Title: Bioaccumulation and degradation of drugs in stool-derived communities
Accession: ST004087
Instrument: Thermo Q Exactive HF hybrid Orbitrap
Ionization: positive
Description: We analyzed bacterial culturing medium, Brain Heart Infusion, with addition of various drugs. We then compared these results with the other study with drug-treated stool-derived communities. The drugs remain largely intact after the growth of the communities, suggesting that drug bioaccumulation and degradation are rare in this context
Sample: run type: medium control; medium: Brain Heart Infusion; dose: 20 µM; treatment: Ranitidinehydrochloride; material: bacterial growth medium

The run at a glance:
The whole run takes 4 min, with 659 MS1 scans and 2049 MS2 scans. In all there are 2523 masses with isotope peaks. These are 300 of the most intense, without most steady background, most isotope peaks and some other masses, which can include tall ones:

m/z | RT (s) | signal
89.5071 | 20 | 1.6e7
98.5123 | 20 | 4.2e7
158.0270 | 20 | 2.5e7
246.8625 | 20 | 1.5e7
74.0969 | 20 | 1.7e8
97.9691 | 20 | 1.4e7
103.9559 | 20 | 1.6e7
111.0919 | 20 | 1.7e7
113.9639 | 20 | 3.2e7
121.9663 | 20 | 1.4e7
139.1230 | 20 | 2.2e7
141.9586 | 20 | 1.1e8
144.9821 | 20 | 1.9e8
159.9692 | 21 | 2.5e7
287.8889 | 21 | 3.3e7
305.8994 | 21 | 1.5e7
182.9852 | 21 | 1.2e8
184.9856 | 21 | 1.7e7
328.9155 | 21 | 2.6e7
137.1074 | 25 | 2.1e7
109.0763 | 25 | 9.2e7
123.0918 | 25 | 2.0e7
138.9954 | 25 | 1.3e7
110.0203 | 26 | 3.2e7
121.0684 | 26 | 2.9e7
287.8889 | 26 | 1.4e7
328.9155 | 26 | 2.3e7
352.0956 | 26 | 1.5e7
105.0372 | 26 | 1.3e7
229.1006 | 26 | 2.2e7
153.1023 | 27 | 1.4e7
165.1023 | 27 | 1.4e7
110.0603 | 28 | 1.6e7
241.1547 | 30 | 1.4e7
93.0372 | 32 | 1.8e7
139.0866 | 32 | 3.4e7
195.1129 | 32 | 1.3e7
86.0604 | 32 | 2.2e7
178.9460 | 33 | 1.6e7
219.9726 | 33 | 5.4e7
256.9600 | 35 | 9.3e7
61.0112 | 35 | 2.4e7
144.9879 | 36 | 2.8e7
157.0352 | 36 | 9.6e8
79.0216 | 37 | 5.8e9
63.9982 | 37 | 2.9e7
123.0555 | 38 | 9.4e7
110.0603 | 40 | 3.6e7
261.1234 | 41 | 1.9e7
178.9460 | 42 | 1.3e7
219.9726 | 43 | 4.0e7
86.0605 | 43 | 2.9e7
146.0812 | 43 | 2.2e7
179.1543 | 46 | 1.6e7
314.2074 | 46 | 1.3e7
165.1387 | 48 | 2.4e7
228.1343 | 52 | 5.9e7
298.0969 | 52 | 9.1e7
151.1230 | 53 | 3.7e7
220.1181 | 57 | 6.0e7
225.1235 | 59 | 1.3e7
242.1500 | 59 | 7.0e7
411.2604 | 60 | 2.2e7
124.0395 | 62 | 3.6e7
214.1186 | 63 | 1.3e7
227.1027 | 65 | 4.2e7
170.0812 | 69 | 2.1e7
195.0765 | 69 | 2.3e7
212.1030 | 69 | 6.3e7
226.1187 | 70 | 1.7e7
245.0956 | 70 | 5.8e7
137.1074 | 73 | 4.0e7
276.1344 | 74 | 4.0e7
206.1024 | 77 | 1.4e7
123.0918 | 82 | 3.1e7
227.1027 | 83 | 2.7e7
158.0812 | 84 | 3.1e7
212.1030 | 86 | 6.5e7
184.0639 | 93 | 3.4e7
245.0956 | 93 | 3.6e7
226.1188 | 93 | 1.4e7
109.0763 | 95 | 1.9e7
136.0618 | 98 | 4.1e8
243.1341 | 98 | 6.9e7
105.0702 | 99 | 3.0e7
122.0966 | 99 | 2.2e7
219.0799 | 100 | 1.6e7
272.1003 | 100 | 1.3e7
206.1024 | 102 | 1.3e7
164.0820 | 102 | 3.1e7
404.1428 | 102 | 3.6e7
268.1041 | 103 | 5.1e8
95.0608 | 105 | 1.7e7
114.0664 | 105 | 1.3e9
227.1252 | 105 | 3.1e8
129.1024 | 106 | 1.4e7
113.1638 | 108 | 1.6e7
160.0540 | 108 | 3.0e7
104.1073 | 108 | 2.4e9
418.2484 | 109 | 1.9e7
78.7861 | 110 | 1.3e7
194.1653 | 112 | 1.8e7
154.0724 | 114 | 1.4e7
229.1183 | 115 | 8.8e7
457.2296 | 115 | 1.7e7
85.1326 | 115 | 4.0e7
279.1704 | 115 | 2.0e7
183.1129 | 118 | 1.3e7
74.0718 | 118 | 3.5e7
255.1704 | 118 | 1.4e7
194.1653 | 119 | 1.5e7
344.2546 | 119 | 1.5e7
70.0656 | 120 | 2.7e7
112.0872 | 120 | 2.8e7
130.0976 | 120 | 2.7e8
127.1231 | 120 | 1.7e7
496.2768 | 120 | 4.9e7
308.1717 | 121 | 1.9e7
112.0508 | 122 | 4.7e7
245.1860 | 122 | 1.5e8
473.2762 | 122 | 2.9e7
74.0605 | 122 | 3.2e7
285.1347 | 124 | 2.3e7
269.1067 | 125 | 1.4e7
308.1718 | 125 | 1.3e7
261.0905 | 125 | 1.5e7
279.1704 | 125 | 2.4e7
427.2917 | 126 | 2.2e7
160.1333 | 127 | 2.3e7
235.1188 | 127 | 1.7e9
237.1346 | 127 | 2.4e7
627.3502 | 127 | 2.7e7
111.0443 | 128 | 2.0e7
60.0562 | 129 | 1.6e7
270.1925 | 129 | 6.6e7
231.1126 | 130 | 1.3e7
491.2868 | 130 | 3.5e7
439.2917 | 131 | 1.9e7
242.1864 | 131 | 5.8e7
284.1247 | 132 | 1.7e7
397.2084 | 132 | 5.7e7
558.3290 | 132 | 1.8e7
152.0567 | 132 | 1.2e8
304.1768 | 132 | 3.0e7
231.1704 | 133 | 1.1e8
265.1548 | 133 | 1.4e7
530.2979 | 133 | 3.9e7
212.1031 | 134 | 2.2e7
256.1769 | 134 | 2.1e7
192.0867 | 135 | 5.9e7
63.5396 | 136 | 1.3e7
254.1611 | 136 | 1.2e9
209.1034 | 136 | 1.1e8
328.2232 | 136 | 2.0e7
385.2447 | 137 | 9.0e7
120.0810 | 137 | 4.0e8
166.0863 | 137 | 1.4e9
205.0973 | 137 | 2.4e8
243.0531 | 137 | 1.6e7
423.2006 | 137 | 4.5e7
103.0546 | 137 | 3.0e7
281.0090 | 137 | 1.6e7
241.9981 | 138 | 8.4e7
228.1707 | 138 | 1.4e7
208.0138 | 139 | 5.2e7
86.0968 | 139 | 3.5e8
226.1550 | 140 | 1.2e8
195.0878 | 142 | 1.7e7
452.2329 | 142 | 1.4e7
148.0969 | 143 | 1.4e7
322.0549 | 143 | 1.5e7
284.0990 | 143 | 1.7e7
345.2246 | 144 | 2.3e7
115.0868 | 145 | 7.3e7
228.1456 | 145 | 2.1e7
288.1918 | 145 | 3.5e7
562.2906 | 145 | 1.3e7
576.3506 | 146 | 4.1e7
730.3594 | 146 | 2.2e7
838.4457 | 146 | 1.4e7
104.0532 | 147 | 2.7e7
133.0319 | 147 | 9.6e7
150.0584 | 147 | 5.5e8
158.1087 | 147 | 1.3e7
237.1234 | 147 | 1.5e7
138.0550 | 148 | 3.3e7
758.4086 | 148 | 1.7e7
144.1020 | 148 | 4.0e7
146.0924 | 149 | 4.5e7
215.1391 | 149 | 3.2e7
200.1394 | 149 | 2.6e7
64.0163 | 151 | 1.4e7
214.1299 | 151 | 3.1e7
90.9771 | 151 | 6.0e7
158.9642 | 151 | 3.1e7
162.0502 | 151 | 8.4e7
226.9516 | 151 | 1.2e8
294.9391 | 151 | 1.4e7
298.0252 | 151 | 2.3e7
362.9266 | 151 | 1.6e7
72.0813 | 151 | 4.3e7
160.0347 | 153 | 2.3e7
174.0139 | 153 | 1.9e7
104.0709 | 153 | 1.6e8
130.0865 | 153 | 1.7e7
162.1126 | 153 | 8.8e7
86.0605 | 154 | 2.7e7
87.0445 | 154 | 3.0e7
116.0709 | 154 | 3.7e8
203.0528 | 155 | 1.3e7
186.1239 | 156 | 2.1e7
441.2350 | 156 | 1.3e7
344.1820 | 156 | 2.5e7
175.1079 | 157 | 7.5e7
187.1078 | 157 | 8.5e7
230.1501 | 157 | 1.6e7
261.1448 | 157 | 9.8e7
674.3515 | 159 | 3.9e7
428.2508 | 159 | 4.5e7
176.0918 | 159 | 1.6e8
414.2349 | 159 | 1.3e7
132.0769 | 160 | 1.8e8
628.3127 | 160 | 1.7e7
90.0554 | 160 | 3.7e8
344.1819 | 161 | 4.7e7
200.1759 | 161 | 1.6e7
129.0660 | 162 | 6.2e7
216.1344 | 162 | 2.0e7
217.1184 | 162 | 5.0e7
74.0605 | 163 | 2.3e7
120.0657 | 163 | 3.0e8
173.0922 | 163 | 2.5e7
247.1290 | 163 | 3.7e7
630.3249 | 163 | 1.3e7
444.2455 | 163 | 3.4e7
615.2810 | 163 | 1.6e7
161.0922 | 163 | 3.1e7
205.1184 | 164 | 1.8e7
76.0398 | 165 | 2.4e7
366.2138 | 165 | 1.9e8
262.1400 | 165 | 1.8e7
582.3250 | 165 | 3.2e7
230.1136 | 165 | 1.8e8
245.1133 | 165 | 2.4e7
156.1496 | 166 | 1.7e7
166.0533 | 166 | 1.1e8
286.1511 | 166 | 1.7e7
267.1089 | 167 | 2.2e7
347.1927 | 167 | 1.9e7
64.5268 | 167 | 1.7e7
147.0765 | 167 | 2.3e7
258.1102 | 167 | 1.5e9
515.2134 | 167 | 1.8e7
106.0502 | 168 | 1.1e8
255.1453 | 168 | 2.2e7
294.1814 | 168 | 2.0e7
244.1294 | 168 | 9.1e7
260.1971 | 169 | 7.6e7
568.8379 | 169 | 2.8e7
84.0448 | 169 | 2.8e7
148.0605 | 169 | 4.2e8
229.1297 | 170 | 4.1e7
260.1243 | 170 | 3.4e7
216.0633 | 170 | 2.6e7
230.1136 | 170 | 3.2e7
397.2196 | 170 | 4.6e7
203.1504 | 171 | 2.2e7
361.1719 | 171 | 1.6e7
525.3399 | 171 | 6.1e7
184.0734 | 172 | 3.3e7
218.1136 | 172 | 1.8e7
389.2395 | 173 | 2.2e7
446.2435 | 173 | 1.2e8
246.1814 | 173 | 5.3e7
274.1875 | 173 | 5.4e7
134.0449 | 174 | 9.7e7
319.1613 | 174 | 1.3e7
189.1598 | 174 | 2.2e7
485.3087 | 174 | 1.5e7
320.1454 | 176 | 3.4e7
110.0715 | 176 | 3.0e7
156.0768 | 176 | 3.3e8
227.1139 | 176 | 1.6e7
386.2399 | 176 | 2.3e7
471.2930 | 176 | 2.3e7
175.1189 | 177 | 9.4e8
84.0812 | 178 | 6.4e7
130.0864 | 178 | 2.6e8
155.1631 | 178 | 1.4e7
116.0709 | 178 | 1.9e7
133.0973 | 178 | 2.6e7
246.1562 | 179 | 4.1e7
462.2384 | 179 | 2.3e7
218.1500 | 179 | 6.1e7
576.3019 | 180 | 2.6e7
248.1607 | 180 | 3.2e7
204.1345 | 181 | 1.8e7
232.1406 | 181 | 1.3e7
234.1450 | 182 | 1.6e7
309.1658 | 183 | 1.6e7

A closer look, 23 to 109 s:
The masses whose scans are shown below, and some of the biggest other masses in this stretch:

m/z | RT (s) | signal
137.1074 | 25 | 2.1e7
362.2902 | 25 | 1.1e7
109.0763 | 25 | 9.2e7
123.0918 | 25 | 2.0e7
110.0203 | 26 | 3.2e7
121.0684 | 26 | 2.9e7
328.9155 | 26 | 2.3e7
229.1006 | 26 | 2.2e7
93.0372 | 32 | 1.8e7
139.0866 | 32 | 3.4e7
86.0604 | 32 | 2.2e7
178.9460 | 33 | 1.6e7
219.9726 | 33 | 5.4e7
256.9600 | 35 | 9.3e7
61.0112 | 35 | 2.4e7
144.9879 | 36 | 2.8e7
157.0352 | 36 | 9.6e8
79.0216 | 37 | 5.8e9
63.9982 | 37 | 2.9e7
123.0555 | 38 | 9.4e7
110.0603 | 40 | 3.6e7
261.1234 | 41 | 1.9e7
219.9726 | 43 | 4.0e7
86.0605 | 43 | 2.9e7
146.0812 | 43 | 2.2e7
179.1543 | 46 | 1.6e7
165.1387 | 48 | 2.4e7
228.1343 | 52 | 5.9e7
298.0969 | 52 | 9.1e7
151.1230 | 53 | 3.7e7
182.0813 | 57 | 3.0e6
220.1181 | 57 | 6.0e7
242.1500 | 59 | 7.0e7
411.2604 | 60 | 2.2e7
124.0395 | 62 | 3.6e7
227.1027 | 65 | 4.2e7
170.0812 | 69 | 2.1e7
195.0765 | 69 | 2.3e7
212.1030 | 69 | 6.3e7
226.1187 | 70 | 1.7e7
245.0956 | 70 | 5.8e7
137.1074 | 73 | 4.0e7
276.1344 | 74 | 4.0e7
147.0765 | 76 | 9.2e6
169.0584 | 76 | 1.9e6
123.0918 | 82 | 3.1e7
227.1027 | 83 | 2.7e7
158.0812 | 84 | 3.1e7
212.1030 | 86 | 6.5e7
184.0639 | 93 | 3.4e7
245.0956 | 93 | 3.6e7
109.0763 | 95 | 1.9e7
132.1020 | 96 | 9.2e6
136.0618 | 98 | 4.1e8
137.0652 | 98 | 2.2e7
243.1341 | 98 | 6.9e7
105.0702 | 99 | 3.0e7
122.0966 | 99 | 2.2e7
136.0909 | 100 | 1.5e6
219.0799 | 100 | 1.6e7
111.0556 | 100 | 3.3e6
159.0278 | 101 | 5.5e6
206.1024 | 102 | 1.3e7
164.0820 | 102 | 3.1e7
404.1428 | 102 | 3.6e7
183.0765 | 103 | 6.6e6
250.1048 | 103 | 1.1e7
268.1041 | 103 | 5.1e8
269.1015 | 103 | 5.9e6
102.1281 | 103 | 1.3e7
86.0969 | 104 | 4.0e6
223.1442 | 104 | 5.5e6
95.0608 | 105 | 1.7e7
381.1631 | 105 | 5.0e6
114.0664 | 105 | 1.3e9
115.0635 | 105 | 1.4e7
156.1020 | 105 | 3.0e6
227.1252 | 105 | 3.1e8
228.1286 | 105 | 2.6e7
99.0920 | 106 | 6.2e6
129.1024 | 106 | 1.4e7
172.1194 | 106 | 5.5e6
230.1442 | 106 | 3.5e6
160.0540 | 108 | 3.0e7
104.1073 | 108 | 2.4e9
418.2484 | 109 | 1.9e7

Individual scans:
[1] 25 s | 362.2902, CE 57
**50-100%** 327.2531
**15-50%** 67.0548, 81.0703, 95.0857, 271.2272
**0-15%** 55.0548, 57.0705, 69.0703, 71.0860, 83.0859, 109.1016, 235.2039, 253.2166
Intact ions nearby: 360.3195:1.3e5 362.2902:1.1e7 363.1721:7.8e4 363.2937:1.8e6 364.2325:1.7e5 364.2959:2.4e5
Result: C19H40NO5+; most likely C19H36O5 as [M+NH4]+. No structure assigned. Estimated probability 0.96.
Assigned peaks:
55.0548 C4H7+
57.0705 C4H9+
67.0548 C5H7+
69.0703 C5H9+
71.0860 C5H11+
81.0703 C6H9+
83.0859 C6H11+
95.0857 C7H11+
109.1016 C8H13+
253.2166 C16H29O2+
271.2272 C16H31O3+
327.2531 C19H35O4+

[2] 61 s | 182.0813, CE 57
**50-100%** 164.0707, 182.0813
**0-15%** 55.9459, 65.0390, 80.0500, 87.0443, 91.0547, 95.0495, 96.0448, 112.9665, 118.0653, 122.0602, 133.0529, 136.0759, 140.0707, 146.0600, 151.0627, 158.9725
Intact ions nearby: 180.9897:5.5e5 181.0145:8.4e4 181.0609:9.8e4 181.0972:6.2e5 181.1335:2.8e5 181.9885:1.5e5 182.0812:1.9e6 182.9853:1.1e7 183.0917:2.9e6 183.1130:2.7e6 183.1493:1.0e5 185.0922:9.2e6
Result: C9H12NO3+; most likely C9H11NO3 as [M+H]+. No structure assigned. Estimated probability 0.82.
Assigned peaks:
65.0390 C5H5+
80.0500 C5H6N+
87.0443 C4H7O2+
91.0547 C7H7+
95.0495 C6H7O+
96.0448 C5H6NO+
118.0653 C8H8N+
122.0602 C7H8NO+
136.0759 C8H10NO+
140.0707 C7H10NO2+
146.0600 C9H8NO+
164.0707 C9H10NO2+
182.0813 precursor

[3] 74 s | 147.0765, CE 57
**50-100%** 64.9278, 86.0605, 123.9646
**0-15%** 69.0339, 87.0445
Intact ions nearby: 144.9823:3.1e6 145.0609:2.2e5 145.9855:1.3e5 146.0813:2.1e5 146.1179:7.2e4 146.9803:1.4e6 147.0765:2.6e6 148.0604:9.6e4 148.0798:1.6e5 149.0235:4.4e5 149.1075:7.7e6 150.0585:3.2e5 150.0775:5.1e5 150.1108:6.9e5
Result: [M+H]+ of C5H10N2O3; best candidate, uncertain: 4-Ureido-butyric acid, NC(=O)NCCCC(=O)O. Some main peaks are unassigned, so the spectrum may be mixed.

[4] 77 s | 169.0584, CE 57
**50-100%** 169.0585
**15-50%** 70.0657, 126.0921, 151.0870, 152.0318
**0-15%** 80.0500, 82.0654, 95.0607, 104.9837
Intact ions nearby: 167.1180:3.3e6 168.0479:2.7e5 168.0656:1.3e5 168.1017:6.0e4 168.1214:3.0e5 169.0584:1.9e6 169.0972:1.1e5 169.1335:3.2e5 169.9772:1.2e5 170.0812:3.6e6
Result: Appears at about the same time as scan 3, and the two masses fit one molecule, C5H10N2O3, as [M+H]+ there and [M+Na]+ here. The ion is then C5H10N2NaO3+.
Candidates for C5H10N2O3 [M+Na]+, with the chance of each:
0.37 Glutamine, NC(=O)CCC(N)C(=O)O
0.06 4-Ureido-butyric acid, NC(=O)NCCCC(=O)O
0.57 none of these
Assigned peaks:
70.0657 C4H8N+
80.0500 C5H6N+
82.0654 C5H8N+
95.0607 C5H7N2+
152.0318 C5H7NNaO3+
169.0585 precursor

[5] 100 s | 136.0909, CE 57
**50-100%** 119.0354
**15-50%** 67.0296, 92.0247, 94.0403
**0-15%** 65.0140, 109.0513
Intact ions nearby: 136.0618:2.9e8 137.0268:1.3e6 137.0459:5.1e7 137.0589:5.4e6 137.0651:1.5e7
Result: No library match. No confident formula. The spectrum may be mixed.

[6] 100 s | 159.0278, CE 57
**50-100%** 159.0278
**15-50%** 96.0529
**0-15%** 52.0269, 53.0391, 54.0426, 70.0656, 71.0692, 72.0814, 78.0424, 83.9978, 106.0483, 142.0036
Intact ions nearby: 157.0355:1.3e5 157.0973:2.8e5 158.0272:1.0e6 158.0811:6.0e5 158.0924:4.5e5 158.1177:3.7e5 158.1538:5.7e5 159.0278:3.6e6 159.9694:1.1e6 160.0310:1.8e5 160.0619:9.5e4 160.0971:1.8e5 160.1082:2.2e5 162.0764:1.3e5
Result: The ion is C5H4N4NaO+. Another ion of the same compound would help confirm this.

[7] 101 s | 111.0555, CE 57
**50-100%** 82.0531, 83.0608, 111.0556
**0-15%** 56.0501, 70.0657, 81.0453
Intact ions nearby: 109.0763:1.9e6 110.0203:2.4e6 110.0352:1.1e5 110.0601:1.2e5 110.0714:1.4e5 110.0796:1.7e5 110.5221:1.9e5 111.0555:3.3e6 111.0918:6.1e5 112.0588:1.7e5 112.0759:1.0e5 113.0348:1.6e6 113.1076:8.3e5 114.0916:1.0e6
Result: Likely Imidazole-4-acetaldehyde, O=CCc1c[nH]cn1 (C5H6N2O, [M+H]+). Estimated probability 0.82. Class: Azoles.
Candidates for C5H6N2O [M+H]+, with the chance of each:
0.82 Imidazole-4-acetaldehyde, O=CCc1c[nH]cn1
0.18 none of these
Assigned peaks:
56.0501 C3H6N+
81.0453 C4H5N2+
83.0608 C4H7N2+
111.0556 precursor

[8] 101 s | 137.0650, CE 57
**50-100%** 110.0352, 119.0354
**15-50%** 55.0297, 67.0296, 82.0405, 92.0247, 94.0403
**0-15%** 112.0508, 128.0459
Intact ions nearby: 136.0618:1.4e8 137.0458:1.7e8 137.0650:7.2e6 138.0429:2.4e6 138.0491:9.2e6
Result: Ion formula probably C5H6N5+. The selected precursor is its M+1 isotope peak. Estimated probability 0.87. The spectrum may be mixed.

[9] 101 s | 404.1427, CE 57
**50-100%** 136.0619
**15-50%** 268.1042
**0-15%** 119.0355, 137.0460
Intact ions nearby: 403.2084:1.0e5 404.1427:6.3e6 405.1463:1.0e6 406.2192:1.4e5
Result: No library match. Ranked ion formulas (unconfirmed): C15H18N9O5+ 0.67. Top candidate: [M+H]+ of C15H17N9O5. Under C15H18N9O5+: fragments: 268.1042 C10H14N5O4+, 137.0460 C5H5N4O+, 136.0619 C5H6N5+, 119.0355 C5H3N4+.

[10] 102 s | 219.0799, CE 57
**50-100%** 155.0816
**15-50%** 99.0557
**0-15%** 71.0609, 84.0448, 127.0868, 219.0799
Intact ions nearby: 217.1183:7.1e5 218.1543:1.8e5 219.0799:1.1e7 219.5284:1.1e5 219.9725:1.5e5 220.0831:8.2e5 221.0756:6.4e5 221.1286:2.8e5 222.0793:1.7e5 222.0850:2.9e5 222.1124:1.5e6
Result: C8H15N2O3S+; most likely C8H14N2O3S as [M+H]+. No structure assigned. Estimated probability 0.99. Class: Carboxylic acids and derivatives.
Candidates for C8H14N2O3S [M+H]+, with the chance of each:
0.10 CC1NC(=O)C(CC[S+](C)[O-])NC1=O (in silico)
0.90 none of these
Assigned peaks:
71.0609 C3H7N2+
84.0448 C4H6NO+
99.0557 C4H7N2O+
127.0868 C6H11N2O+
155.0816 C7H11N2O2+
219.0799 precursor

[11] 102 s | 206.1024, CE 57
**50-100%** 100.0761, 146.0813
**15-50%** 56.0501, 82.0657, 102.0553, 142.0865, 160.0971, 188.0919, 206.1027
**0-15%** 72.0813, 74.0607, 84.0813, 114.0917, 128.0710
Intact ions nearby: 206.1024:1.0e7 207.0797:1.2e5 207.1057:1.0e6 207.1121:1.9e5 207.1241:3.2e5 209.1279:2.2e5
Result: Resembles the [M+H]+ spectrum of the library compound (CC(=O)OC(C)C(NC(C)C(O)O)C(=O)O, m/z 236.1129); the precursor differs by -CH2O. Likely C8H15NO5, observed as [M+H]+. The scaffold is a hypothesis.
Assigned peaks:
56.0501 C3H6N+
74.0607 C3H8NO+
82.0657 C5H8N+
84.0813 C5H10N+
100.0761 C5H10NO+
102.0553 C4H8NO2+
128.0710 C6H10NO2+
142.0865 C7H12NO2+
146.0813 C6H12NO3+
160.0971 C7H14NO3+
188.0919 C8H14NO4+
206.1027 precursor

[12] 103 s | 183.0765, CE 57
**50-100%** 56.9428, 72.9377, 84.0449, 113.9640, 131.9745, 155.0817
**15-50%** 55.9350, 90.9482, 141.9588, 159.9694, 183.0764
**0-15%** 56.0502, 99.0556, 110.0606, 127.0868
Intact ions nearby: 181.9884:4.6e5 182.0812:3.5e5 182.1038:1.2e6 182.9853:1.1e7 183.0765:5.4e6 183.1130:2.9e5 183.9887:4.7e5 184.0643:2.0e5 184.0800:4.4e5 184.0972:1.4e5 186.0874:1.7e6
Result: The ion is C8H11N2O3+. Another ion of the same compound would help confirm this. Some main peaks are unassigned, so the spectrum may be mixed. The spectrum may be mixed.

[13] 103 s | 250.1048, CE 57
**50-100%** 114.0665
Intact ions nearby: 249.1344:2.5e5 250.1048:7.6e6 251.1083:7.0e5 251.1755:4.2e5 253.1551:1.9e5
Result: Ion formula probably C11H17NNaO4+. Another ion of the same compound would help confirm this.

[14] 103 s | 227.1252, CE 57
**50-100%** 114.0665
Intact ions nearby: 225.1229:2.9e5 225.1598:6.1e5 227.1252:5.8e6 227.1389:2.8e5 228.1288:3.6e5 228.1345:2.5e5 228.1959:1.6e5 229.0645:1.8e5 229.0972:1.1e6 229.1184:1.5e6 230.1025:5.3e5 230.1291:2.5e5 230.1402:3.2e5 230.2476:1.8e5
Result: The ion is C8H15N6O2+. Estimated probability 0.99.
Assigned peaks:
114.0665 C4H8N3O+

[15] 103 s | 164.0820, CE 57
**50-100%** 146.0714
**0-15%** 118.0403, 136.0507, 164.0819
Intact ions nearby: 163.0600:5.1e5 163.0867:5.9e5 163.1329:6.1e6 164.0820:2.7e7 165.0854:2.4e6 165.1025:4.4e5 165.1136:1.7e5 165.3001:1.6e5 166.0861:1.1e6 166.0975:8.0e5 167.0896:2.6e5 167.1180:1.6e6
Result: C8H10N3O+; most likely C8H9N3O as [M+H]+. No structure assigned. Estimated probability 0.99.
Assigned peaks:
118.0403 C6H4N3+
136.0507 C6H6N3O+
146.0714 C8H8N3+
164.0819 precursor

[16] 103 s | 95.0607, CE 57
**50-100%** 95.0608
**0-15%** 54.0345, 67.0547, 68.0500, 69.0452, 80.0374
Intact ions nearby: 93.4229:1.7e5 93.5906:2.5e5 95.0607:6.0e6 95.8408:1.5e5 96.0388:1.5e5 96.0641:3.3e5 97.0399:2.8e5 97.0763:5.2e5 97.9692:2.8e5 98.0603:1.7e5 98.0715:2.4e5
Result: C5H7N2+; most likely C5H6N2 as [M+H]+. No structure assigned. Estimated probability 0.88.
Candidates for C5H6N2 [M+H]+, with the chance of each:
0.30 2-methylpyrazine, Cc1cnccn1
0.70 none of these
Assigned peaks:
54.0345 C3H4N+
68.0500 C4H6N+
69.0452 C3H5N2+
80.0374 C4H4N2+•
95.0608 precursor

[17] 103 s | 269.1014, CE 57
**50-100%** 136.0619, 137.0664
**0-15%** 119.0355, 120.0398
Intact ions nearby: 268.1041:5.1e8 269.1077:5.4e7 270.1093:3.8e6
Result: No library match. No confident formula. Fragments with one fitting formula: 136.0619 C5H6N5+, 119.0355 C5H3N4+. Often a marker: 136.0619 (protonated adenine); isomers are possible. The spectrum may be mixed.

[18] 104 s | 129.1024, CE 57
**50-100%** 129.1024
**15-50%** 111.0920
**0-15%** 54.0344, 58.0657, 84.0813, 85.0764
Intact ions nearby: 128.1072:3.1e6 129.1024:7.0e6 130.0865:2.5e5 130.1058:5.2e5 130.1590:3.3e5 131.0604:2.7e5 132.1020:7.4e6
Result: C6H13N2O+; most likely C6H12N2O as [M+H]+. No structure assigned. Estimated probability 0.86.
Candidates for C6H12N2O [M+H]+, with the chance of each:
0.11 1-(1,4,5,6-tetrahydropyrimidin-2-yl)ethanol, CC(O)C1=NCCCN1
0.89 none of these
Assigned peaks:
54.0344 C3H4N+
58.0657 C3H8N+
84.0813 C5H10N+
85.0764 C4H9N2+
111.0920 C6H11N2+
129.1024 precursor

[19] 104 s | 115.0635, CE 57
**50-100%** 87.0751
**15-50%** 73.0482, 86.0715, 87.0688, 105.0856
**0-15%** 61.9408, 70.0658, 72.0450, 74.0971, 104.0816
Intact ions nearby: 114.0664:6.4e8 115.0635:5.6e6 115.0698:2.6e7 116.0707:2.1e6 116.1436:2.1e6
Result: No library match. No confident formula. Losses from the precursor: CO to 87.0688. Fragments with one fitting formula: 72.0450 C3H6NO+, 70.0658 C4H8N+. The spectrum may be mixed.

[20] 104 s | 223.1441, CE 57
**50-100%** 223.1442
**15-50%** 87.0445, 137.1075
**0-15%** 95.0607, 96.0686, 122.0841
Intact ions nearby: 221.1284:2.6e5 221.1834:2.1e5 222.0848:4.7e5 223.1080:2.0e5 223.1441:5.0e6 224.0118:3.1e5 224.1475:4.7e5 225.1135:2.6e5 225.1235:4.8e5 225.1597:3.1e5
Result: The ion is C12H19N2O2+. Estimated probability 1.00.
Assigned peaks:
87.0445 C4H7O2+
95.0607 C5H7N2+
137.1075 C8H13N2+
223.1442 precursor

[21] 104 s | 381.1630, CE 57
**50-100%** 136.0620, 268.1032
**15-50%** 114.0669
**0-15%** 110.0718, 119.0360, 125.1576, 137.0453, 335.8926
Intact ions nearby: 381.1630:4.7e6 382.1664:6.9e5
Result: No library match. No confident formula. Fragments with one fitting formula: 136.0620 C5H6N5+, 119.0360 C5H3N4+, 114.0669 C4H8N3O+, 110.0718 C5H8N3+. Often a marker: 136.0620 (protonated adenine); isomers are possible.

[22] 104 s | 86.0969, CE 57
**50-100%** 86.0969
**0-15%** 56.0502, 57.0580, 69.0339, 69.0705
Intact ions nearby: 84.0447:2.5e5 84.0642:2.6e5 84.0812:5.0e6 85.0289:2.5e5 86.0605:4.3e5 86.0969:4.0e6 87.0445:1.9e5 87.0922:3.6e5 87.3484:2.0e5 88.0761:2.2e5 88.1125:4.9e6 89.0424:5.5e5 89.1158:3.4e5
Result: C5H12N+; most likely C5H11N as [M+H]+. No structure assigned. Estimated probability 0.85.
Candidates for C5H11N [M+H]+, with the chance of each:
0.38 Piperidine, C1CCNCC1
0.10 3-methylbutan-1-imine, CC(C)CC=N
0.04 2-methylbutan-1-imine, CCC(C)C=N
0.48 none of these
Assigned peaks:
56.0502 C3H6N+
69.0705 C5H9+
86.0969 precursor

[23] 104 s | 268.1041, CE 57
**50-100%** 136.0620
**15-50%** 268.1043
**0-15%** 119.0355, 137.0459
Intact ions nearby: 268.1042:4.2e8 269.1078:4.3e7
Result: The ion is C10H14N5O4+. Estimated probability 1.00. Class: Purine nucleosides.
Assigned peaks:
119.0355 C5H3N4+
136.0620 C5H6N5+
137.0459 C5H5N4O+
268.1043 precursor

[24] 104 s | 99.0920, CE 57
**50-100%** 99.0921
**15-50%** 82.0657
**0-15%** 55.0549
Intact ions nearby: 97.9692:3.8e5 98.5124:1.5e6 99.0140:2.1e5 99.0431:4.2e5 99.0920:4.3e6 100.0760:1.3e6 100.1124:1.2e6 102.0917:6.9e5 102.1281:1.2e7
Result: The ion is C5H11N2+. Estimated probability 1.00. Class: Organonitrogen compounds.
Candidates for C5H10N2 [M+H]+, with the chance of each:
0.44 5-aminopentanenitrile, N#CCCCCN
0.56 none of these
Assigned peaks:
55.0549 C4H7+
82.0657 C5H8N+
99.0921 precursor

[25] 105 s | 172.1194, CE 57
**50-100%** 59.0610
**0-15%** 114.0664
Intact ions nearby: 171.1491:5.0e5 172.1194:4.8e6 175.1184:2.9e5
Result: C6H14N5O+; most likely C6H13N5O as [M+H]+. No structure assigned. Estimated probability 0.74.
Candidates for C6H13N5O [M+H]+, with the chance of each:
0.07 2-amino-1-methyl-3,4,5,7,8,9-hexahydro-2H-purin-6-one, CN1C(=O)C2NCNC2NC1N
0.06 2-(methylamino)-1,2,3,4,5,7,8,9-octahydropurin-6-one, CNC1NC(=O)C2NCNC2N1
0.87 none of these
Assigned peaks:
59.0610 C2H7N2+
114.0664 C4H8N3O+

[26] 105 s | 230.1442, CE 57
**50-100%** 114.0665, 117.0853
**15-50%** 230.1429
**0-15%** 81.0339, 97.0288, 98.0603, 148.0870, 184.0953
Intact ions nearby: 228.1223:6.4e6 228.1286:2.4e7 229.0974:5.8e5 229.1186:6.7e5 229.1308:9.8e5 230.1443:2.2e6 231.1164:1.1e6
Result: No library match. No confident formula.

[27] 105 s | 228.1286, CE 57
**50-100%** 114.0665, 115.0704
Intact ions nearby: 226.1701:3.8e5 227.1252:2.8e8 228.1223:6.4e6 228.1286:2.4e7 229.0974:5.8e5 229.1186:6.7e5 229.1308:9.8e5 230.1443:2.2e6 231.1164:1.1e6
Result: The ion is C8H15N6O2+. The selected precursor is its M+1 isotope peak. Estimated probability 0.97.

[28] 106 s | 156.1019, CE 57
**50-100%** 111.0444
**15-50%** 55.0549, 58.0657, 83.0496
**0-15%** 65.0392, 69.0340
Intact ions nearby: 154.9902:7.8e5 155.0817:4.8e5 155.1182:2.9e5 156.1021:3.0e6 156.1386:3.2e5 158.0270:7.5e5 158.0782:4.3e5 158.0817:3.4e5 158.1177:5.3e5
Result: The ion is C8H14NO2+. Estimated probability 0.99. Class: Organonitrogen compounds.
Assigned peaks:
55.0549 C4H7+
58.0657 C3H8N+
65.0392 C5H5+
69.0340 C4H5O+
83.0496 C5H7O+
111.0444 C6H7O2+

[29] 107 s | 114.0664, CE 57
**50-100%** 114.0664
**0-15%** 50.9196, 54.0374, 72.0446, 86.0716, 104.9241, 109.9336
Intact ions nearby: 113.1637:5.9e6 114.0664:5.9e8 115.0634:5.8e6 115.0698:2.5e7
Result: Ion formula probably C4H8N3O+. Possibly formed in the source. Estimated probability 0.76.
Assigned peaks:
72.0446 C3H6NO+
86.0716 C3H8N3+
114.0664 precursor

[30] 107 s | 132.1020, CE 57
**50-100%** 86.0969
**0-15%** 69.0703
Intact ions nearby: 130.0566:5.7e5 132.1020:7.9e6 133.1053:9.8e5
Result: C6H14NO2+; most likely C6H13NO2 as [M+H]+. No structure assigned. Estimated probability 0.77.
Candidates for C6H13NO2 [M+H]+, with the chance of each:
0.34 Leucine, CC(C)CC(N)C(=O)O
0.12 Isoleucine, CCC(C)C(N)C(=O)O
0.05 Norleucine, CCCCC(N)C(=O)O
0.49 none of these
Assigned peaks:
69.0703 C5H9+
86.0969 C5H12N+

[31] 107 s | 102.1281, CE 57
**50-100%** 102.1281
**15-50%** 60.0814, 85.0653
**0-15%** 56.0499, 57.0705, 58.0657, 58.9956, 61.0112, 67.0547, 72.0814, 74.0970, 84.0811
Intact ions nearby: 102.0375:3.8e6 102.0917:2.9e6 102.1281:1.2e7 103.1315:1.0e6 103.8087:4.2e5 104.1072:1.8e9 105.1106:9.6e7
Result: The ion is C6H16N+. Estimated probability 0.99. Class: Organonitrogen compounds.
Assigned peaks:
57.0705 C4H9+
58.0657 C3H8N+
60.0814 C3H10N+
72.0814 C4H10N+
74.0970 C4H12N+
102.1281 precursor

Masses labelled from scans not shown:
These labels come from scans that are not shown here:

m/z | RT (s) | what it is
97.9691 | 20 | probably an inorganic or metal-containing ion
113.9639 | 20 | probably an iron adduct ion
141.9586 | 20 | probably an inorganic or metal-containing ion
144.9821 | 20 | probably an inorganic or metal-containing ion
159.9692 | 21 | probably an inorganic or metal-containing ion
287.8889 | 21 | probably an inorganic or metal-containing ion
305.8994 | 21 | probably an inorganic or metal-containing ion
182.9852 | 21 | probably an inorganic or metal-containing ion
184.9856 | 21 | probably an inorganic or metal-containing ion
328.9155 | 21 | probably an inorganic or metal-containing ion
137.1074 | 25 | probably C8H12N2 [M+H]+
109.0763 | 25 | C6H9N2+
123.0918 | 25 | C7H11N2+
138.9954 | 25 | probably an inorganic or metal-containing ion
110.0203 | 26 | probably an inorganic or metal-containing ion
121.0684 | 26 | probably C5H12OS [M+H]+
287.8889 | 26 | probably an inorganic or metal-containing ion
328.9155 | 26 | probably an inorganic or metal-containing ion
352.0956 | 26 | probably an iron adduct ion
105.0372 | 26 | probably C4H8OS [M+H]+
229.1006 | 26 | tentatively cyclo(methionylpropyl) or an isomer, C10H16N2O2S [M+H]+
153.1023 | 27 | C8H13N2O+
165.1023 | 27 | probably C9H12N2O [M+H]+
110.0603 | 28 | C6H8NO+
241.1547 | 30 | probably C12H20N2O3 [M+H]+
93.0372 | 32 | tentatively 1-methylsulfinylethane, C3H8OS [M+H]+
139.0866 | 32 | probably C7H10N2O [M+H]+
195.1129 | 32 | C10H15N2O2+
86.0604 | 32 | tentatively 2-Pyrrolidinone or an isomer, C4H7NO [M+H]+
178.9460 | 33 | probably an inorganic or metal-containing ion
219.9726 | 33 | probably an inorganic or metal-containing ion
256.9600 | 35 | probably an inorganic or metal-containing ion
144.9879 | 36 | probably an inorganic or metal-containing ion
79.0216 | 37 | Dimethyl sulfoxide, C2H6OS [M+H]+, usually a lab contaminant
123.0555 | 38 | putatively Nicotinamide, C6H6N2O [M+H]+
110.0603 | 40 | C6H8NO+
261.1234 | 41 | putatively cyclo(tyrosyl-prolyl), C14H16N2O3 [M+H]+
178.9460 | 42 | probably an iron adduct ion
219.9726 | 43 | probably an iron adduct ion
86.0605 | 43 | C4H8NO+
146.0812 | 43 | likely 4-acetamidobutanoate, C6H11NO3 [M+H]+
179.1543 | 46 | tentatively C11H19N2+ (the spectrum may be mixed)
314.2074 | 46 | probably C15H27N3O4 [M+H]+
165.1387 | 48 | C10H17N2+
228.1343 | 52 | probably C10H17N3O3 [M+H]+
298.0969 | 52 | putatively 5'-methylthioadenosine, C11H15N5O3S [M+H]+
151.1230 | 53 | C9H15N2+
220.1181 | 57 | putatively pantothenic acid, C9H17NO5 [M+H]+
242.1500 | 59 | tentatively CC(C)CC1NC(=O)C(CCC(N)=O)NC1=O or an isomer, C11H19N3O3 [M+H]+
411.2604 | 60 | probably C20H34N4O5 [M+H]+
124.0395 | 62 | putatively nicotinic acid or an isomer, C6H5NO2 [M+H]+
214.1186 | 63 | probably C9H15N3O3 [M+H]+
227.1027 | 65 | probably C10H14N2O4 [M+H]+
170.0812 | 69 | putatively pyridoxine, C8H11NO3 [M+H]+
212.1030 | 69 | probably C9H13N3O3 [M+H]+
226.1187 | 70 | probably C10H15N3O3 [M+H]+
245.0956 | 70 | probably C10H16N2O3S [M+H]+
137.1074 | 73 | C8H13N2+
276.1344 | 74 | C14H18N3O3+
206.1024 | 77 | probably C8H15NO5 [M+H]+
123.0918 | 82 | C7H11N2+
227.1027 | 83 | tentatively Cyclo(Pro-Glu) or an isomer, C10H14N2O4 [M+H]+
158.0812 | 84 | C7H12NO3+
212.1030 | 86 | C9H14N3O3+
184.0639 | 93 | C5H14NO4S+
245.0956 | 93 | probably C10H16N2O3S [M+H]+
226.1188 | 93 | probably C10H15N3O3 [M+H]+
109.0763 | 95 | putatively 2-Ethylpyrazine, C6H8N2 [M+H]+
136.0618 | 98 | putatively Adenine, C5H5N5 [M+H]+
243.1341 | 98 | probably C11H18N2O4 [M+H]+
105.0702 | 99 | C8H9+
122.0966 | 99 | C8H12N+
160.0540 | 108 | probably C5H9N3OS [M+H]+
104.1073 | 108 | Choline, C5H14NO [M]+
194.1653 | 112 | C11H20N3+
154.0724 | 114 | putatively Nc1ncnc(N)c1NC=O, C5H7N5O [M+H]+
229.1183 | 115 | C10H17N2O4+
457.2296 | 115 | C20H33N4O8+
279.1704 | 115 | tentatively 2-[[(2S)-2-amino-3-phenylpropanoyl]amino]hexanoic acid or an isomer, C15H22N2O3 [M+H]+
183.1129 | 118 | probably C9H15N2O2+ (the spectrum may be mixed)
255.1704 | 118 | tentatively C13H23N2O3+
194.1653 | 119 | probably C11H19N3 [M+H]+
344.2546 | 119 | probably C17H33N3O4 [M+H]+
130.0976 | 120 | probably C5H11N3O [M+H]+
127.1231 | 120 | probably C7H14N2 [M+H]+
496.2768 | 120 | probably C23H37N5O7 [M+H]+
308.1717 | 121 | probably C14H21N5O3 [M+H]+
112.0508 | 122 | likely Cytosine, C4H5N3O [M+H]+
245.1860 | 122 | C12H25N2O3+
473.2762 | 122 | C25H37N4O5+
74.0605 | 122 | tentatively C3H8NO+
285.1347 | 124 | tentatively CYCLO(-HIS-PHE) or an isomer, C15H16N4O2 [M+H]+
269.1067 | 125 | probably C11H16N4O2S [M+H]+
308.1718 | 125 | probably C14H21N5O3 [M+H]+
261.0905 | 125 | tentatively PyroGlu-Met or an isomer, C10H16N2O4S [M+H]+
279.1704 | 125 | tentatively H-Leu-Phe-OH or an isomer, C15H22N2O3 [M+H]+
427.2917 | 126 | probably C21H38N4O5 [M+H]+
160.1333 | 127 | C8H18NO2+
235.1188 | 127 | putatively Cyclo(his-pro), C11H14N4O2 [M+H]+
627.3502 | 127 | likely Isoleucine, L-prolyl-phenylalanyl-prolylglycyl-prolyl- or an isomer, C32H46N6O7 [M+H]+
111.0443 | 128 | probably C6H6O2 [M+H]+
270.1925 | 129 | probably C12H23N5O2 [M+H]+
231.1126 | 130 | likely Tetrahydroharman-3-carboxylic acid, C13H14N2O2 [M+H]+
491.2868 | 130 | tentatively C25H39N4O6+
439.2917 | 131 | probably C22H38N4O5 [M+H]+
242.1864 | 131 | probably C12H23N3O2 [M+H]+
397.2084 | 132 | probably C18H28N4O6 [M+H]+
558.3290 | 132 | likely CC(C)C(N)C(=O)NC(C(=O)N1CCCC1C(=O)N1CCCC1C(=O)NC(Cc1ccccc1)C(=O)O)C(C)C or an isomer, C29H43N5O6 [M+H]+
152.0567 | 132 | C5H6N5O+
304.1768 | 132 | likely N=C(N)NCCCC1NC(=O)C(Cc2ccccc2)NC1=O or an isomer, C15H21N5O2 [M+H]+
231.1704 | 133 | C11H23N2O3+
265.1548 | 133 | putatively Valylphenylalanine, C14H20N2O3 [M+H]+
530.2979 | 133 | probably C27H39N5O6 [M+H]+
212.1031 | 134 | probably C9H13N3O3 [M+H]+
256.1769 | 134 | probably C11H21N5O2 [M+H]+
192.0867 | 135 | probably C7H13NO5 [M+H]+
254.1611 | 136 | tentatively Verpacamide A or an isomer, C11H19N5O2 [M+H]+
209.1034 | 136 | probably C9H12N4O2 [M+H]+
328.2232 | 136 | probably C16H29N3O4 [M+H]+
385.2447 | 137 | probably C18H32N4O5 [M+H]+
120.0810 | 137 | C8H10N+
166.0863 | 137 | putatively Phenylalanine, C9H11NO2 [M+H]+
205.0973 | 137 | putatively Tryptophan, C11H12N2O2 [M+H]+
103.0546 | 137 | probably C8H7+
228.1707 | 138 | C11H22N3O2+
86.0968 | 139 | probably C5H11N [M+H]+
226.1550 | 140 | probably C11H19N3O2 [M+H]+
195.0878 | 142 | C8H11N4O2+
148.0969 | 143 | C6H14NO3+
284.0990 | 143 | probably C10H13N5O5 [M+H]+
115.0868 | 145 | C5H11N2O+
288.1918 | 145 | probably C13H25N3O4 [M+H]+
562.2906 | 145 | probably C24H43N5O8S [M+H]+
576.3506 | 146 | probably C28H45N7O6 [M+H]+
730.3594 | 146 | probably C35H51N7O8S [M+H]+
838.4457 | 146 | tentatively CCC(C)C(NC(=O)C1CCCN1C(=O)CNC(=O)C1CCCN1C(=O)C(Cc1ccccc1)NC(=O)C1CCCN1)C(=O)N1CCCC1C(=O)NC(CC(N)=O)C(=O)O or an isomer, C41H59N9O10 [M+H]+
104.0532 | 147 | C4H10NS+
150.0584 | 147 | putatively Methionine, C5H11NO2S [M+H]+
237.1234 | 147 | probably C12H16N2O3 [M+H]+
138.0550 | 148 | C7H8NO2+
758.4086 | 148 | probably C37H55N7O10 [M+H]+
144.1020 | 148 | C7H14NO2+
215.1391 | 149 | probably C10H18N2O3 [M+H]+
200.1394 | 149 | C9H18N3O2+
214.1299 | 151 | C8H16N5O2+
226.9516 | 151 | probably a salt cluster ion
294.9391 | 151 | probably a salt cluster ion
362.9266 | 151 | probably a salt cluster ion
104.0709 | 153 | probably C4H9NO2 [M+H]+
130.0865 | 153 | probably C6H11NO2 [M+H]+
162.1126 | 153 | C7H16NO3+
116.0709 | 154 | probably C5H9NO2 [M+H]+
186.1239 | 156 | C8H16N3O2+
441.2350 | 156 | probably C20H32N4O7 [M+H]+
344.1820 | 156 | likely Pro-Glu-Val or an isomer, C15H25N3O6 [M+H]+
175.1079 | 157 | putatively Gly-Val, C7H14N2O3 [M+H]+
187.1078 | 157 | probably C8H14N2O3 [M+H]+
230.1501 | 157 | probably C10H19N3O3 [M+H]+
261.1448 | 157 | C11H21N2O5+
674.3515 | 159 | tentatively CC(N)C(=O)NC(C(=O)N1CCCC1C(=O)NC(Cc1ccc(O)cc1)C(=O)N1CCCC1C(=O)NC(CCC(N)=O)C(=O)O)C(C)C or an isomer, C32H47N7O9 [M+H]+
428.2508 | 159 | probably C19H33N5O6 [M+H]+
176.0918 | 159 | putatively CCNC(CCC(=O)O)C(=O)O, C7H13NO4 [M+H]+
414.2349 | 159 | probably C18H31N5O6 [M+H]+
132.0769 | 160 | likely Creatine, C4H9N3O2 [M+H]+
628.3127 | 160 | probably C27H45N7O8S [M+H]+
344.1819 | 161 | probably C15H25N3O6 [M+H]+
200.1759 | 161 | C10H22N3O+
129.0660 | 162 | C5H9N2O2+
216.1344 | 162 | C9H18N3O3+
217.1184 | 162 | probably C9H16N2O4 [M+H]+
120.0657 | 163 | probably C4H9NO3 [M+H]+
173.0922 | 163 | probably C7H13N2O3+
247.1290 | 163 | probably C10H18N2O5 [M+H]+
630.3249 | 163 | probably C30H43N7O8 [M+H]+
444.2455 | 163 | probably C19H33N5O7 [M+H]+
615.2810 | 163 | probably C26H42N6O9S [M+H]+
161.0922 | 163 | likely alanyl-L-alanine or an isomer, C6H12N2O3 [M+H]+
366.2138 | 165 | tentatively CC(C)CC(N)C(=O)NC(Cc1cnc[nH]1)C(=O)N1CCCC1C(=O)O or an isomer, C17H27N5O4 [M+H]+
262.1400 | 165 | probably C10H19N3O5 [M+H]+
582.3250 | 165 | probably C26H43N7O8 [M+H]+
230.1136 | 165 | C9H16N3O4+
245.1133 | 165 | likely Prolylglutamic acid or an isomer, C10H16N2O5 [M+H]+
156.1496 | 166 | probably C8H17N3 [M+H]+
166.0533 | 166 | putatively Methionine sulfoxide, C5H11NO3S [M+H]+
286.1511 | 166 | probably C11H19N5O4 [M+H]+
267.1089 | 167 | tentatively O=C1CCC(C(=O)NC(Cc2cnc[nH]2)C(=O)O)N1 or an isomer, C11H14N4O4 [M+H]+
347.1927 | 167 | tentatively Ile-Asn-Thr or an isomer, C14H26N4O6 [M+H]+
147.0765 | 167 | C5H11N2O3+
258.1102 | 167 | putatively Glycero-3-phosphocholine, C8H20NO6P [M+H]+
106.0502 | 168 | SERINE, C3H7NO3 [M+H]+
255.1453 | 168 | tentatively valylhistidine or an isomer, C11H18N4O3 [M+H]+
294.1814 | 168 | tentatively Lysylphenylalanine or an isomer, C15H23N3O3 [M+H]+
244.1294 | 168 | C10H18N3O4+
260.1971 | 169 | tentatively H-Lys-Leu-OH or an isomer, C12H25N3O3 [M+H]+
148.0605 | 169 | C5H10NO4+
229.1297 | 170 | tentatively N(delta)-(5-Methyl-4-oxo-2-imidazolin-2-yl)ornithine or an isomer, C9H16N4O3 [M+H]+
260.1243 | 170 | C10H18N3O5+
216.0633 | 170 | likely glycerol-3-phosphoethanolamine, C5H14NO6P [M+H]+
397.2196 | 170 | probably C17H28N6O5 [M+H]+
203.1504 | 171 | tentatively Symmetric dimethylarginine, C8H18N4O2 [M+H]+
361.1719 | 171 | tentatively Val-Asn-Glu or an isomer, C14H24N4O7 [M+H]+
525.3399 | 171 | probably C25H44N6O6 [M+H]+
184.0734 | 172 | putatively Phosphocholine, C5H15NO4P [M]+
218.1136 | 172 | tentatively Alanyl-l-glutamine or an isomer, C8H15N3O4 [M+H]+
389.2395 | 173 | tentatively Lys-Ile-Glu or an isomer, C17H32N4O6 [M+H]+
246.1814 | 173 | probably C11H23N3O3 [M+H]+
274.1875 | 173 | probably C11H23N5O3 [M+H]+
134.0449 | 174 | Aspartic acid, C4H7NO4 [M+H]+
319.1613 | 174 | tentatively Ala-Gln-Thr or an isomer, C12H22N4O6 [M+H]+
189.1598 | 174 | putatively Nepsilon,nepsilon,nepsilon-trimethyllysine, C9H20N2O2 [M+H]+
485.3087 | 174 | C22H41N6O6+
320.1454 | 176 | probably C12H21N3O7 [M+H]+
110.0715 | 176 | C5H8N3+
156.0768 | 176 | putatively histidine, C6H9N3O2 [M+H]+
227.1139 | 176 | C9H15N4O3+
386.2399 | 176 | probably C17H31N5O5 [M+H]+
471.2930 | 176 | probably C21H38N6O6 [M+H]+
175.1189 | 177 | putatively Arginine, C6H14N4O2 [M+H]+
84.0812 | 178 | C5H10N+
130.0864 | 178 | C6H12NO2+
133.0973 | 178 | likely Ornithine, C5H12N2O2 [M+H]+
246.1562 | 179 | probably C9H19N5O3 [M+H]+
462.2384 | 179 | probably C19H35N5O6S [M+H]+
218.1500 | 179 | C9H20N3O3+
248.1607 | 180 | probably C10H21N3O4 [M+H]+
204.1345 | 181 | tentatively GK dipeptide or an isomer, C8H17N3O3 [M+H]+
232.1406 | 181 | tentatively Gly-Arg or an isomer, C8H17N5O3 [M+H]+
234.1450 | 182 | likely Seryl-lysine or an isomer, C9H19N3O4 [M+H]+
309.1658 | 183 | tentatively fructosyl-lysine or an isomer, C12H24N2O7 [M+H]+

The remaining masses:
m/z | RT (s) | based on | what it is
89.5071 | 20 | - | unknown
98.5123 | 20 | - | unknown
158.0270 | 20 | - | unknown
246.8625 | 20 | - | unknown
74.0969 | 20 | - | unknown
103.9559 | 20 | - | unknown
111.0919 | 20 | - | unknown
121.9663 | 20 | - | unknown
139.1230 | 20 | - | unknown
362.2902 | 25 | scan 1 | probably C19H36O5 [M+NH4]+
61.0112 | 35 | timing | probably [M+H-H2O]+ of the molecule that gives 79.0216 (Dimethyl sulfoxide), usually a lab contaminant
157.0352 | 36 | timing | probably [2M+H]+ of the molecule that gives 79.0216 (Dimethyl sulfoxide), usually a lab contaminant
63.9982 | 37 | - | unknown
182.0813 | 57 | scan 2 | probably C9H11NO3 [M+H]+
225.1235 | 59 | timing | probably [M+H-NH3]+ of the molecule that gives 242.1500 (tentatively CC(C)CC1NC(=O)C(CCC(N)=O)NC1=O or an isomer)
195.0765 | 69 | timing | probably [M+H-NH3]+ of the molecule that gives 212.1030 (C9H13N3O3)
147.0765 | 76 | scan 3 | tentatively 4-Ureido-butyric acid, C5H10N2O3 [M+H]+ (the spectrum may be mixed)
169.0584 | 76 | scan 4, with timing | probably [M+Na]+ of the molecule that gives 147.0765 (tentatively 4-Ureido-butyric acid)
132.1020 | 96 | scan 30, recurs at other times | probably C6H13NO2 [M+H]+ (perhaps background, or a peak's tail)
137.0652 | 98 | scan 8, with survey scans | probably an isotope peak of 136.0618
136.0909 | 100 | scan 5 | unknown
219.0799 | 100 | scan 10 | probably C8H14N2O3S [M+H]+
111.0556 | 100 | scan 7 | likely Imidazole-4-acetaldehyde, C5H6N2O [M+H]+
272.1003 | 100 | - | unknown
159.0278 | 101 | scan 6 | probably C5H4N4NaO+
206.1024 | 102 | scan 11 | probably C8H15NO5 [M+H]+
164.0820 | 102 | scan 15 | probably C8H9N3O [M+H]+
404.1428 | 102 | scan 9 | unknown
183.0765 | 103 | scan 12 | probably C8H11N2O3+ (the spectrum may be mixed)
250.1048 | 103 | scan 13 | tentatively C11H17NNaO4+
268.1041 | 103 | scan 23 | C10H14N5O4+
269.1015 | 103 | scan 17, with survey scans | probably an isotope peak of 268.1041
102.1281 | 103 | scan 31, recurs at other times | C6H16N+ (perhaps background, or a peak's tail)
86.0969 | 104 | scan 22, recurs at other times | probably C5H11N [M+H]+ (perhaps background, or a peak's tail)
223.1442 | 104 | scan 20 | C12H19N2O2+
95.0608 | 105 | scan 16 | probably C5H6N2 [M+H]+
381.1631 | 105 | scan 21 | unknown
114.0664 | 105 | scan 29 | tentatively C4H8N3O+
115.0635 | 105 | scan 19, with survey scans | probably an isotope peak of 114.0664
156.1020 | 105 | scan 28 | C8H14NO2+
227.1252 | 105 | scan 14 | C8H15N6O2+
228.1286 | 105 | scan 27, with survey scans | probably an isotope peak of 227.1252
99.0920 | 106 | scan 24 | C5H11N2+
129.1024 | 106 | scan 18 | probably C6H12N2O [M+H]+
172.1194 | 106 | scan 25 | probably C6H13N5O [M+H]+
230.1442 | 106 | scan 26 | unknown
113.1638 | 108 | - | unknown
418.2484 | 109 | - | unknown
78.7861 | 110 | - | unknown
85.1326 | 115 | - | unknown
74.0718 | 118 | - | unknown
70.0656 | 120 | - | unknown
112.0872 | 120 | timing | probably [M+H-H2O]+ of the molecule that gives 130.0976 (C5H11N3O)
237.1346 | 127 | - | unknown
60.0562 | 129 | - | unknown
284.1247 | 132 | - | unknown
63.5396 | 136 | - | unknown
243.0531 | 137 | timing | probably [M+K]+ of the molecule that gives 205.0973 (putatively Tryptophan)
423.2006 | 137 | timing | probably [M+K]+ of the molecule that gives 385.2447 (C18H32N4O5)
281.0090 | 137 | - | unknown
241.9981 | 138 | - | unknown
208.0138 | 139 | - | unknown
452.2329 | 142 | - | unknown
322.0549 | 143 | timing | probably [M+K]+ of the molecule that gives 284.0990 (C10H13N5O5)
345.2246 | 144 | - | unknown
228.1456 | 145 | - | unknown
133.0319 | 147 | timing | probably [M+H-NH3]+ of the molecule that gives 150.0584 (putatively Methionine)
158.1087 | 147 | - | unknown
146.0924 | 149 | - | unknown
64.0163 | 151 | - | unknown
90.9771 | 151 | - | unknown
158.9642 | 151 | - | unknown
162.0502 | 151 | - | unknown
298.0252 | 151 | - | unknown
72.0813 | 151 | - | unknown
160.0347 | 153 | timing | probably [M+2Na-H]+ of the molecule that gives 116.0709 (C5H9NO2)
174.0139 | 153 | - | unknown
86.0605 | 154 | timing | probably [M+H-H2O]+ of the molecule that gives 104.0709 (C4H9NO2)
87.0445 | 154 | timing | probably [M+H-NH3]+ of the molecule that gives 104.0709 (C4H9NO2)
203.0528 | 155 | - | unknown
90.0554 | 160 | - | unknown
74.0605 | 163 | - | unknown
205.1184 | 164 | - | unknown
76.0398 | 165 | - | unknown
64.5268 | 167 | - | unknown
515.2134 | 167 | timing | probably [2M+H]+ of the molecule that gives 258.1102 (putatively Glycero-3-phosphocholine)
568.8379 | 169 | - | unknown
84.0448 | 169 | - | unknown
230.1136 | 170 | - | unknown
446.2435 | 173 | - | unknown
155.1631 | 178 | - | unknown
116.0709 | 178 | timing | probably [M+H-NH3]+ of the molecule that gives 133.0973 (likely Ornithine)
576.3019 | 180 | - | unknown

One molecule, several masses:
- At 37 s, 3 masses probably come from one molecule, Dimethyl sulfoxide (C2H6OS), usually a lab contaminant: 79.0216 [M+H]+, 61.0112 [M+H-H2O]+ and 157.0352 [2M+H]+.
- At 59 s, 2 masses probably come from one molecule, tentatively CC(C)CC1NC(=O)C(CCC(N)=O)NC1=O or an isomer (C11H19N3O3): 242.1500 [M+H]+ and 225.1235 [M+H-NH3]+.
- At 69 s, 2 masses probably come from one molecule, C9H13N3O3: 212.1030 [M+H]+ and 195.0765 [M+H-NH3]+.
- At 76 s, 2 masses probably come from one molecule, tentatively 4-Ureido-butyric acid (C5H10N2O3): 147.0765 [M+H]+ and 169.0584 [M+Na]+.
- At 120 s, 2 masses probably come from one molecule, C5H11N3O: 130.0976 [M+H]+ and 112.0872 [M+H-H2O]+.
- At 137 s, 2 masses probably come from one molecule, C18H32N4O5: 385.2447 [M+H]+ and 423.2006 [M+K]+.
- At 137 s, 2 masses probably come from one molecule, putatively Tryptophan (C11H12N2O2): 205.0973 [M+H]+ and 243.0531 [M+K]+.
- At 143 s, 2 masses probably come from one molecule, C10H13N5O5: 284.0990 [M+H]+ and 322.0549 [M+K]+.
- At 147 s, 2 masses probably come from one molecule, putatively Methionine (C5H11NO2S): 150.0584 [M+H]+ and 133.0319 [M+H-NH3]+.
- At 153 s, 3 masses probably come from one molecule, C4H9NO2: 104.0709 [M+H]+, 86.0605 [M+H-H2O]+ and 87.0445 [M+H-NH3]+.
- At 154 s, 2 masses probably come from one molecule, C5H9NO2: 116.0709 [M+H]+ and 160.0347 [M+2Na-H]+.
- At 167 s, 2 masses probably come from one molecule, putatively Glycero-3-phosphocholine (C8H20NO6P): 258.1102 [M+H]+ and 515.2134 [2M+H]+.
- At 178 s, 2 masses probably come from one molecule, likely Ornithine (C5H12N2O2): 133.0973 [M+H]+ and 116.0709 [M+H-NH3]+.